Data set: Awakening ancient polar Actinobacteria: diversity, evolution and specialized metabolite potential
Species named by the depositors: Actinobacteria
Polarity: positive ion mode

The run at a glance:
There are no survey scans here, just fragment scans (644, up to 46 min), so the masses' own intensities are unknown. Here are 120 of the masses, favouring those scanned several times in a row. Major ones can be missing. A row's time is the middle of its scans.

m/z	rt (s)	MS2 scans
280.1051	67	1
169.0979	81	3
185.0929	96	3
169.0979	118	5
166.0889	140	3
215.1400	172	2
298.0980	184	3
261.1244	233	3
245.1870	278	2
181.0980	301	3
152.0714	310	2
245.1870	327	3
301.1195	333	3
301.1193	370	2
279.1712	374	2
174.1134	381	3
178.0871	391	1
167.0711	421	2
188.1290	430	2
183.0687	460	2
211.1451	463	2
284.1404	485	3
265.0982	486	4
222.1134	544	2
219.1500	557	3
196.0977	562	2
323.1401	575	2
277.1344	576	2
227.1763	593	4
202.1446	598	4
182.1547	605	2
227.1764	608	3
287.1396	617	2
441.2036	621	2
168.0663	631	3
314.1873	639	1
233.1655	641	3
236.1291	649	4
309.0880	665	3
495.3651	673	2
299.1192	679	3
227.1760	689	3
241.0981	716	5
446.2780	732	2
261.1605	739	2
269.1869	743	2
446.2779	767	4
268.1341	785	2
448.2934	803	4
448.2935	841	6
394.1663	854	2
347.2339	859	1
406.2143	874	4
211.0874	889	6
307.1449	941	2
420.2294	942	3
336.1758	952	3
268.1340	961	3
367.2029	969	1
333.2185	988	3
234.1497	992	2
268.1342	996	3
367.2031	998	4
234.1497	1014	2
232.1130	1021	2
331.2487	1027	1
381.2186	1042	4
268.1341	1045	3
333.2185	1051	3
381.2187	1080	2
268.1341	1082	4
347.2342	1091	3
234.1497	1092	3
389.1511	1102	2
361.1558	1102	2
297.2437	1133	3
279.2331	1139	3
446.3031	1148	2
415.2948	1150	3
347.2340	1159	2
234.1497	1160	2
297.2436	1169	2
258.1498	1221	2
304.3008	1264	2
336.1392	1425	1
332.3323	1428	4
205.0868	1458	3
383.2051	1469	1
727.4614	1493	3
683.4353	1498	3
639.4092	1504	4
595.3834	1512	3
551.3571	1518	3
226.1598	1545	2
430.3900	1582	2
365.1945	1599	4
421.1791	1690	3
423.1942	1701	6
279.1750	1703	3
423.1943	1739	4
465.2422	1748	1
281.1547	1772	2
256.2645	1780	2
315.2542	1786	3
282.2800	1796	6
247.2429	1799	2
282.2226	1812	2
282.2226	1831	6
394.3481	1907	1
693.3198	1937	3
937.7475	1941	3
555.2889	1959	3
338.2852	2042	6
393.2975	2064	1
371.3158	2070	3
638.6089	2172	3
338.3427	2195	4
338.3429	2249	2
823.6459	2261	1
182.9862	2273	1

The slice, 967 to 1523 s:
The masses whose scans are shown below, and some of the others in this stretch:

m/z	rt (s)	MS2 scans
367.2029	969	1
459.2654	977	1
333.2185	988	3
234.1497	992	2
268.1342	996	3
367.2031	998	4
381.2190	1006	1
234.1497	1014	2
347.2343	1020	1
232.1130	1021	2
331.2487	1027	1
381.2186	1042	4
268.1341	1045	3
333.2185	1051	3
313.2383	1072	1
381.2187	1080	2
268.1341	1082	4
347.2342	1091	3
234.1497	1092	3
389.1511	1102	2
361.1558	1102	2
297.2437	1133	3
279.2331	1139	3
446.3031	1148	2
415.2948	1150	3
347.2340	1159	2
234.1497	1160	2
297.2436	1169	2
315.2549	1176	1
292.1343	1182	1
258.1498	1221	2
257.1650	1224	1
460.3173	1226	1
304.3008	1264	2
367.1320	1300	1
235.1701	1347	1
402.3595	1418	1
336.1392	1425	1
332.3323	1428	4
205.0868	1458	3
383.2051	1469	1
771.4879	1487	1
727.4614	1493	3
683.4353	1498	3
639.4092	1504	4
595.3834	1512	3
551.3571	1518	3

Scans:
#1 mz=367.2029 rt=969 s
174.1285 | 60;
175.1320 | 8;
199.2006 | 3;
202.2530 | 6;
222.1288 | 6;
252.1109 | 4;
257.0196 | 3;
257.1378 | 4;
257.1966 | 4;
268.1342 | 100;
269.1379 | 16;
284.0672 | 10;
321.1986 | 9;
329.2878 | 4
Formula candidates: C22H27N2O3+, score 0.63. The first would be C22H26N2O3 as [M+H]+. Under C22H27N2O3+: assigned ions: 268.1342 C17H18NO2+, 222.1288 C16H16N+, 174.1285 C12H16N+.

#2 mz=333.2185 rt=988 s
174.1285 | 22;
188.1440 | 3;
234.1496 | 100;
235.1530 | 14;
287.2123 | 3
C19H29N2O3+; most likely C19H28N2O3 as [M+H]+. No structure assigned. Likely class: Carboxylic acids and derivatives.
Peak formulas, by exact mass: 174.1285 C12H16N+ loss of C7H13NO3; 234.1496 C14H20NO2+ loss of C5H9NO
Candidates for C19H28N2O3 [M+H]+, with the chance of each: CC(C)CC(NC(Cc1ccccc1)C(=O)N1CCCC1)C(=O)O (in silico), p=0.13; none of these, p=0.87

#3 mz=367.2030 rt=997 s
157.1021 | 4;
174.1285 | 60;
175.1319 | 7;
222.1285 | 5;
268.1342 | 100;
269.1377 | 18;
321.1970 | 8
C22H27N2O3+; most likely C22H26N2O3 as [M+H]+. No structure assigned.
Peak formulas, by exact mass: 174.1285 C12H16N+ loss of C10H11NO3; 222.1285 C16H16N+ loss of C6H11NO3; 268.1342 C17H18NO2+ loss of C5H9NO; 321.1970 C21H25N2O+ loss of CH2O2
Candidates for C22H26N2O3 [M+H]+, with the chance of each: O=C(O)C(Cc1ccccc1)NC(Cc1ccccc1)C(=O)N1CCCC1 (in silico), p=0.11; CC(C)C(N)C(=O)N1Cc2ccccc2CC1C(=O)OCc1ccccc1, p=0.05; none of these, p=0.84

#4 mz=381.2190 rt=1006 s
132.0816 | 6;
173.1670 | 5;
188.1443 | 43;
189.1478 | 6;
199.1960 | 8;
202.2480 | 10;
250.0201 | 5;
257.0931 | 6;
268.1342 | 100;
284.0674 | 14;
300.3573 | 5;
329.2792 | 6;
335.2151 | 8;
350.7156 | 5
Tentative composition C23H29N2O3+. This scan alone may not settle the call.
Peak formulas, by exact mass: 132.0816 C9H10N+; 188.1443 C13H18N+ loss of C10H11NO3; 257.0931 C14H13N2O3+ loss of C9H16; 268.1342 C17H18NO2+ loss of C6H11NO

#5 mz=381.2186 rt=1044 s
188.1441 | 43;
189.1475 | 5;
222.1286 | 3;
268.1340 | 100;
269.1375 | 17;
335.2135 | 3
C23H29N2O3+; most likely C23H28N2O3 as [M+H]+. No structure assigned.
Peak formulas, by exact mass: 188.1441 C13H18N+ loss of C10H11NO3; 268.1340 C17H18NO2+ loss of C6H11NO

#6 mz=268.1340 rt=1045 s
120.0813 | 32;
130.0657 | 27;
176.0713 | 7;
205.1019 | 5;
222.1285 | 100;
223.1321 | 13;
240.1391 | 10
Tentative composition C17H18NO2+. May be an in-source fragment.
Peak formulas, by exact mass: 120.0813 C8H10N+ loss of C9H8O2; 130.0657 C9H8N+ loss of C8H10O2; 176.0713 C10H10NO2+ loss of C7H8; 205.1019 C16H13+ loss of CH5NO2; 222.1285 C16H16N+ loss of CH2O2; 240.1391 C16H18NO+ loss of CO

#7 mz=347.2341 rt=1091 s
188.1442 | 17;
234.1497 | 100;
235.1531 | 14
C20H31N2O3+; most likely C20H30N2O3 as [M+H]+. No structure assigned. Likely class: Carboxylic acids and derivatives.
Peak formulas, by exact mass: 188.1442 C13H18N+ loss of C7H13NO3; 234.1497 C14H20NO2+ loss of C6H11NO
Candidates for C20H30N2O3 [M+H]+, with the chance of each: CC(C)CC(NC(Cc1ccccc1)C(=O)N1CCCCC1)C(=O)O (in silico), p=0.11; none of these, p=0.89

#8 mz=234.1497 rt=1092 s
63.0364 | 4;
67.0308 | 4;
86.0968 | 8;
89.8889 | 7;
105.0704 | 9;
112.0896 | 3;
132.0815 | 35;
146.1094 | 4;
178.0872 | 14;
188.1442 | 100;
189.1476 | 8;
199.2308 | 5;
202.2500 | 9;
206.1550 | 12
Composition C14H20NO2+; not identified further.
Peak formulas, by exact mass: 86.0968 C5H12N+ loss of C9H8O2; 105.0704 C8H9+ loss of C6H11NO2; 132.0815 C9H10N+ loss of C5H10O2; 178.0872 C10H12NO2+ loss of C4H8; 188.1442 C13H18N+ loss of CH2O2; 206.1550 C13H20NO+ loss of CO

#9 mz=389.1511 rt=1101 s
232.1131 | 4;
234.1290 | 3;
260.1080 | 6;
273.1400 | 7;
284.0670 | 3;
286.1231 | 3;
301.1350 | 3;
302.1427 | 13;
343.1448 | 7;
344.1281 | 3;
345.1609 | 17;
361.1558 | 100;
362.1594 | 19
Tentative composition C23H21N2O4+. Likely class: Camptothecins.
Peak formulas, by exact mass: 232.1131 C17H14N+ loss of C6H7NO4; 260.1080 C18H14NO+ loss of C5H7NO3; 273.1400 C19H17N2+ loss of C4H4O4; 302.1427 C20H18N2O+•; 343.1448 C22H19N2O2+ loss of CH2O2; 345.1609 C22H21N2O2+ loss of CO2; 361.1558 C22H21N2O3+ loss of CO

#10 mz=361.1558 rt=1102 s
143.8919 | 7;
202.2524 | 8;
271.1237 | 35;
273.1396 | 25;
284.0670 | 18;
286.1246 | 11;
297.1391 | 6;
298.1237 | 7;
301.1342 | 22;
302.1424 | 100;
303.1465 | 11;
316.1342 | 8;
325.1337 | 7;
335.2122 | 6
Tentative composition C22H21N2O3+.
Peak formulas, by exact mass: 271.1237 C19H15N2+ loss of C3H6O3; 273.1396 C19H17N2+ loss of C3H4O3; 297.1391 C21H17N2+ loss of CH2O2 + H2O; 298.1237 C21H16NO+ loss of CH5NO2; 301.1342 C20H17N2O+ loss of C2H4O2; 302.1424 C20H18N2O+•; 316.1342 C21H18NO2+ loss of CH3NO; 325.1337 C22H17N2O+ loss of 2 H2O

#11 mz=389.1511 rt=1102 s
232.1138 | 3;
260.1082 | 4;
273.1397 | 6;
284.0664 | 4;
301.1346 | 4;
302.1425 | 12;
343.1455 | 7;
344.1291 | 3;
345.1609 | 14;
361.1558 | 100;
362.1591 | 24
Tentative composition C23H21N2O4+. Likely class: Camptothecins.
Peak formulas, by exact mass: 273.1397 C19H17N2+ loss of C4H4O4; 302.1425 C20H18N2O+•; 343.1455 C22H19N2O2+ loss of CH2O2; 345.1609 C22H21N2O2+ loss of CO2; 361.1558 C22H21N2O3+ loss of CO

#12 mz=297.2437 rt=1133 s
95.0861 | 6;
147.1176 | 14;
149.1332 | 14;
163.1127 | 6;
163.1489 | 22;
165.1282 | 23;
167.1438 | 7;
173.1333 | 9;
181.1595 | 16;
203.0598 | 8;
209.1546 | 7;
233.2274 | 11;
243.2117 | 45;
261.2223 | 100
Composition C18H33O3+; not identified further.
Peak formulas, by exact mass: 95.0861 C7H11+; 147.1176 C11H15+; 149.1332 C11H17+ loss of C7H16O3; 163.1127 C11H15O+; 163.1489 C12H19+ loss of C6H14O3; 165.1282 C11H17O+ loss of C7H16O2; 167.1438 C11H19O+ loss of C7H14O2; 181.1595 C12H21O+ loss of C6H12O2; 209.1546 C13H21O2+ loss of C5H12O; 233.2274 C17H29+ loss of CH2O2 + H2O; 243.2117 C18H27+ loss of 3 H2O; 261.2223 C18H29O+ loss of 2 H2O

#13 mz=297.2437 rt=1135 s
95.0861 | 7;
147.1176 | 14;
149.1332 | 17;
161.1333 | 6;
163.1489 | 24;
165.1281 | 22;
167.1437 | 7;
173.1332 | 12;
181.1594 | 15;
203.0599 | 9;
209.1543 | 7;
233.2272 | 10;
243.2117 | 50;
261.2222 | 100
Composition C18H33O3+; not identified further.
Peak formulas, by exact mass: 95.0861 C7H11+; 147.1176 C11H15+; 149.1332 C11H17+ loss of C7H16O3; 161.1333 C12H17+; 163.1489 C12H19+ loss of C6H14O3; 165.1281 C11H17O+ loss of C7H16O2; 167.1437 C11H19O+ loss of C7H14O2; 181.1594 C12H21O+ loss of C6H12O2; 209.1543 C13H21O2+ loss of C5H12O; 233.2272 C17H29+ loss of CH2O2 + H2O; 243.2117 C18H27+ loss of 3 H2O; 261.2222 C18H29O+ loss of 2 H2O

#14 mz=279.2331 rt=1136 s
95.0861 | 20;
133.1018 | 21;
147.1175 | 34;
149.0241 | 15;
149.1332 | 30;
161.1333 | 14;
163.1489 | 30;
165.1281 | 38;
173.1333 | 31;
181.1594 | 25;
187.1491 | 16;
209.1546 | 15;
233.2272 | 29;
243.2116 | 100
Composition C18H31O2+; not identified further.
Peak formulas, by exact mass: 95.0861 C7H11+ loss of C11H20O2; 133.1018 C10H13+ loss of C8H18O2; 147.1175 C11H15+ loss of C7H16O2; 149.1332 C11H17+ loss of C7H14O2; 161.1333 C12H17+ loss of C6H14O2; 163.1489 C12H19+ loss of C6H12O2; 165.1281 C11H17O+ loss of C7H14O; 181.1594 C12H21O+ loss of C6H10O; 209.1546 C13H21O2+ loss of C5H10; 233.2272 C17H29+ loss of CH2O2; 243.2116 C18H27+ loss of 2 H2O

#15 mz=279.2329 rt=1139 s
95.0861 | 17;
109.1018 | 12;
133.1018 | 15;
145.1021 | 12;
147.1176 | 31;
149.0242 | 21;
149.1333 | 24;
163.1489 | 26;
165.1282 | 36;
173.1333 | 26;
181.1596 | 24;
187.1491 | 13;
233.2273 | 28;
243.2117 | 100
Composition C18H31O2+; not identified further.
Peak formulas, by exact mass: 95.0861 C7H11+ loss of C11H20O2; 109.1018 C8H13+ loss of C10H18O2; 133.1018 C10H13+ loss of C8H18O2; 145.1021 C11H13+; 147.1176 C11H15+ loss of C7H16O2; 149.1333 C11H17+ loss of C7H14O2; 163.1489 C12H19+ loss of C6H12O2; 165.1282 C11H17O+ loss of C7H14O; 181.1596 C12H21O+ loss of C6H10O; 233.2273 C17H29+ loss of CH2O2; 243.2117 C18H27+ loss of 2 H2O

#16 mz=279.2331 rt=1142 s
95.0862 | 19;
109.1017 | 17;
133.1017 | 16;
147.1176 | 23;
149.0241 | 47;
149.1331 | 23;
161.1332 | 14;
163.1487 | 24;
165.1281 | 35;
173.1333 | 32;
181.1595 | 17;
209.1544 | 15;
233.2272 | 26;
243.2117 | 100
Composition C18H31O2+; not identified further.
Peak formulas, by exact mass: 95.0862 C7H11+ loss of C11H20O2; 109.1017 C8H13+ loss of C10H18O2; 133.1017 C10H13+ loss of C8H18O2; 147.1176 C11H15+ loss of C7H16O2; 149.1331 C11H17+ loss of C7H14O2; 161.1332 C12H17+ loss of C6H14O2; 163.1487 C12H19+ loss of C6H12O2; 165.1281 C11H17O+ loss of C7H14O; 181.1595 C12H21O+ loss of C6H10O; 209.1544 C13H21O2+ loss of C5H10; 233.2272 C17H29+ loss of CH2O2; 243.2117 C18H27+ loss of 2 H2O

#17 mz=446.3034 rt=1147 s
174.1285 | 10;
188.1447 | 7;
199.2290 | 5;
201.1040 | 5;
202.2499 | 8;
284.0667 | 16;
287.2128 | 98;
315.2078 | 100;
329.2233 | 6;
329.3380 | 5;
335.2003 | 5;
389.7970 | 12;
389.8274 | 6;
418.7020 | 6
By mass alone: 174.1285 C12H16N+. Formula candidates: C25H40N3O4+, score 0.17.

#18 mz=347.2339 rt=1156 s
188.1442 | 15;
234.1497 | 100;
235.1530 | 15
C20H31N2O3+; most likely C20H30N2O3 as [M+H]+. No structure assigned.
Peak formulas, by exact mass: 188.1442 C13H18N+ loss of C7H13NO3; 234.1497 C14H20NO2+ loss of C6H11NO
Candidates for C20H30N2O3 [M+H]+, with the chance of each: CC(C)CC(NC(Cc1ccccc1)C(=O)N1CCCCC1)C(=O)O (in silico), p=0.11; none of these, p=0.89

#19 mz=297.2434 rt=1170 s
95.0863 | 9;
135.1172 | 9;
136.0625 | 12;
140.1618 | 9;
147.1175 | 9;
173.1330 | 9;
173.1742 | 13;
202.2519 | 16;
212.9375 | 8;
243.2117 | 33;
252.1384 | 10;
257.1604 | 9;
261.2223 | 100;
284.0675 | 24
C18H33O3+; most likely C18H32O3 as [M+H]+. No structure assigned.
Peak formulas, by exact mass: 95.0863 C7H11+; 135.1172 C10H15+ loss of C8H18O3; 147.1175 C11H15+; 243.2117 C18H27+ loss of 3 H2O; 261.2223 C18H29O+ loss of 2 H2O

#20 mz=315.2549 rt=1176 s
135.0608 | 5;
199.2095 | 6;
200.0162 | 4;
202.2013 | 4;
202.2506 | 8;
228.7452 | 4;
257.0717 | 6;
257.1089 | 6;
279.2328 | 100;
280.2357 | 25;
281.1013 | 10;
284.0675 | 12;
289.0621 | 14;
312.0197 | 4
C18H35O4+; most likely C18H34O4 as [M+H]+. No structure assigned. This scan alone may not settle the call.
Peak formulas, by exact mass: 279.2328 C18H31O2+ loss of 2 H2O

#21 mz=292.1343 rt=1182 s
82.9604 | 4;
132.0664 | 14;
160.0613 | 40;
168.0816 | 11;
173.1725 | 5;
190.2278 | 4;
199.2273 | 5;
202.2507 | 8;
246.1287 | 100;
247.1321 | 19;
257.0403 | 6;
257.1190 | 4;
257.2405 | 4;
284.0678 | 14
Precursor loses CH2O2 to 246.1287. By mass alone: 168.0816 C12H10N+, 132.0664 C5H10NO3+.

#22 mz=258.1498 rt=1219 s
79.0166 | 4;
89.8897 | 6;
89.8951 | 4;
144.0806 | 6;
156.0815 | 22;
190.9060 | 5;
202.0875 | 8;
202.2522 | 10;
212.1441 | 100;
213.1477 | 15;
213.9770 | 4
C16H20NO2+; most likely C16H19NO2 as [M+H]+. No structure assigned.
Peak formulas, by exact mass: 144.0806 C10H10N+ loss of C6H10O2; 156.0815 C11H10N+ loss of C5H10O2; 202.0875 C12H12NO2+ loss of C4H8; 212.1441 C15H18N+ loss of CH2O2

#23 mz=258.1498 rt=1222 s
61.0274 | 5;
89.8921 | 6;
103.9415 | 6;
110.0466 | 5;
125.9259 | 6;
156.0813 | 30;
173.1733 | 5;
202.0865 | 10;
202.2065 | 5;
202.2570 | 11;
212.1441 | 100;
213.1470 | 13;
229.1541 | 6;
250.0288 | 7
C16H20NO2+; most likely C16H19NO2 as [M+H]+. No structure assigned. Likely class: Carboxylic acids and derivatives. This scan alone may not settle the call.
Peak formulas, by exact mass: 156.0813 C11H10N+ loss of C5H10O2; 202.0865 C12H12NO2+ loss of C4H8; 212.1441 C15H18N+ loss of CH2O2
Candidates for C16H19NO2 [M+H]+, with the chance of each: 4-methyl-2-(naphthalen-2-ylamino)pentanoic acid, CC(C)CC(Nc1ccc2ccccc2c1)C(=O)O, p=0.14; none of these, p=0.86

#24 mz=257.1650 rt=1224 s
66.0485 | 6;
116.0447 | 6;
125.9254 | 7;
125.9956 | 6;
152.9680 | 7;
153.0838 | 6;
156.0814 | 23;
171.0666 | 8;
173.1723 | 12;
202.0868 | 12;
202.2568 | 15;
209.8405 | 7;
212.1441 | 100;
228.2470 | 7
Precursor loses CH3NO to 212.1441. By mass alone: 156.0814 C11H10N+. Formula candidates: C16H21N2O+, score 0.20.

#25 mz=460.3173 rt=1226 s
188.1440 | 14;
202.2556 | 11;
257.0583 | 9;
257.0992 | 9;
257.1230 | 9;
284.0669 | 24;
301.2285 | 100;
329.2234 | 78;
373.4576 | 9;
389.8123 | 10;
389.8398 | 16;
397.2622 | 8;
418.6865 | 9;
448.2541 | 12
Tentative composition C26H42N3O4+. This scan alone may not settle the call.
Peak formulas, by exact mass: 188.1440 C13H18N+; 301.2285 C19H29N2O+ loss of C7H13NO3; 329.2234 C20H29N2O2+ loss of C6H13NO2

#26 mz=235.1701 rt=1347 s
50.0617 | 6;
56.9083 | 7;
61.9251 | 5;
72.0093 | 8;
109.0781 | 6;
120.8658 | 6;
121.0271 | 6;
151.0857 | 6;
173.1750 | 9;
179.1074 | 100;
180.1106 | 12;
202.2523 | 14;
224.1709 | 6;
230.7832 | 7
Composition C15H23O2+; not identified further.
Peak formulas, by exact mass: 179.1074 C11H15O2+ loss of C4H8

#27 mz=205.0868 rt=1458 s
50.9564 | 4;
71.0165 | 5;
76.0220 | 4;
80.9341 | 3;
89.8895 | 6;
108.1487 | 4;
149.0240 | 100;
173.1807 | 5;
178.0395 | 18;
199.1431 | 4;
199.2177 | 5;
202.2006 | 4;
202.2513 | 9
Composition C12H13O3+; not identified further.
Peak formulas, by exact mass: 149.0240 C8H5O3+ loss of C4H8

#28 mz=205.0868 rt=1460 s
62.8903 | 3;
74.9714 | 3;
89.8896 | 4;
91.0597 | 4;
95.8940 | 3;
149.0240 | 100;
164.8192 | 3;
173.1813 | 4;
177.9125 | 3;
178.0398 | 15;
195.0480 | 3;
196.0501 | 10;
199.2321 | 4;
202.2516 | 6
Composition C12H13O3+; not identified further.
Peak formulas, by exact mass: 149.0240 C8H5O3+ loss of C4H8

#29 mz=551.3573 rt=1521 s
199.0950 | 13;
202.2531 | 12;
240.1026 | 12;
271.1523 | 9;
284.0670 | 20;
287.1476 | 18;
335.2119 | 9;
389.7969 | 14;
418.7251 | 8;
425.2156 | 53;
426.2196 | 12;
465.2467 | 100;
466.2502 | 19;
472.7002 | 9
C29H52NaO8+; most likely C29H52O8 as [M+Na]+. No structure assigned. Likely class: Benzene and substituted derivatives.
Peak formulas, by exact mass: 199.0950 C8H16NaO4+; 271.1523 C12H24NaO5+; 287.1476 C12H24NaO6+; 425.2156 C20H34NaO8+ loss of C9H18; 465.2467 C23H38NaO8+ loss of C6H14

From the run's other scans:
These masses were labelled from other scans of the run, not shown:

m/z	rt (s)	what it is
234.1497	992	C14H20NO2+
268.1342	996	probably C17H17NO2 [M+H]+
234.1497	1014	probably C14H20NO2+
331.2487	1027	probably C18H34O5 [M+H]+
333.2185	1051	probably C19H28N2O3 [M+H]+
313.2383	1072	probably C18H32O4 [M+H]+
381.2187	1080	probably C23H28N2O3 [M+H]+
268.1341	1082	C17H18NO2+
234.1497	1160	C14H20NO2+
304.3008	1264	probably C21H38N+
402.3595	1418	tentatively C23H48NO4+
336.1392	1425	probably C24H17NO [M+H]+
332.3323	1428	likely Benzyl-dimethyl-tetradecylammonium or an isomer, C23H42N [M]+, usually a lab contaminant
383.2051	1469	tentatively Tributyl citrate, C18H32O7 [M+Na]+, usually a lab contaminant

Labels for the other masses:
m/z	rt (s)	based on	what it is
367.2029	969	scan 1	unassigned
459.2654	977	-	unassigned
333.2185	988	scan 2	probably C19H28N2O3 [M+H]+
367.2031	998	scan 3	probably C22H26N2O3 [M+H]+
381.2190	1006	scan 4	tentatively C23H29N2O3+
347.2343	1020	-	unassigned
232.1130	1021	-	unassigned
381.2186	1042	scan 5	probably C23H28N2O3 [M+H]+
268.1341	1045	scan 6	tentatively C17H18NO2+
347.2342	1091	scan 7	probably C20H30N2O3 [M+H]+
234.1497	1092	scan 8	C14H20NO2+
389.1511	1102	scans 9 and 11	tentatively C23H21N2O4+
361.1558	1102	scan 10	tentatively C22H21N2O3+
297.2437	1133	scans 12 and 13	C18H33O3+
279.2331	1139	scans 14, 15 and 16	C18H31O2+
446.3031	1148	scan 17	unassigned
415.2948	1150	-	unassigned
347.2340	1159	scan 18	probably C20H30N2O3 [M+H]+
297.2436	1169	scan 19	probably C18H32O3 [M+H]+
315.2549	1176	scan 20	probably C18H34O4 [M+H]+
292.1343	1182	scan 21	unassigned
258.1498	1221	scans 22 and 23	probably C16H19NO2 [M+H]+
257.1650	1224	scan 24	unassigned
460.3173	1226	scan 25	tentatively C26H42N3O4+
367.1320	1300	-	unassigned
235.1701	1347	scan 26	C15H23O2+
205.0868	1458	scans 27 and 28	C12H13O3+
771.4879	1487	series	likely a PEG-type polymer or detergent, in a series with steps of C2H4O
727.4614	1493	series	likely a PEG-type polymer or detergent, in a series with steps of C2H4O
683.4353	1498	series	likely a PEG-type polymer or detergent, in a series with steps of C2H4O
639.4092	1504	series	likely a PEG-type polymer or detergent, in a series with steps of C2H4O
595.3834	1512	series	likely a PEG-type polymer or detergent, in a series with steps of C2H4O
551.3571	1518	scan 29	probably C29H52O8 [M+Na]+, in a PEG-type series, so probably a contaminant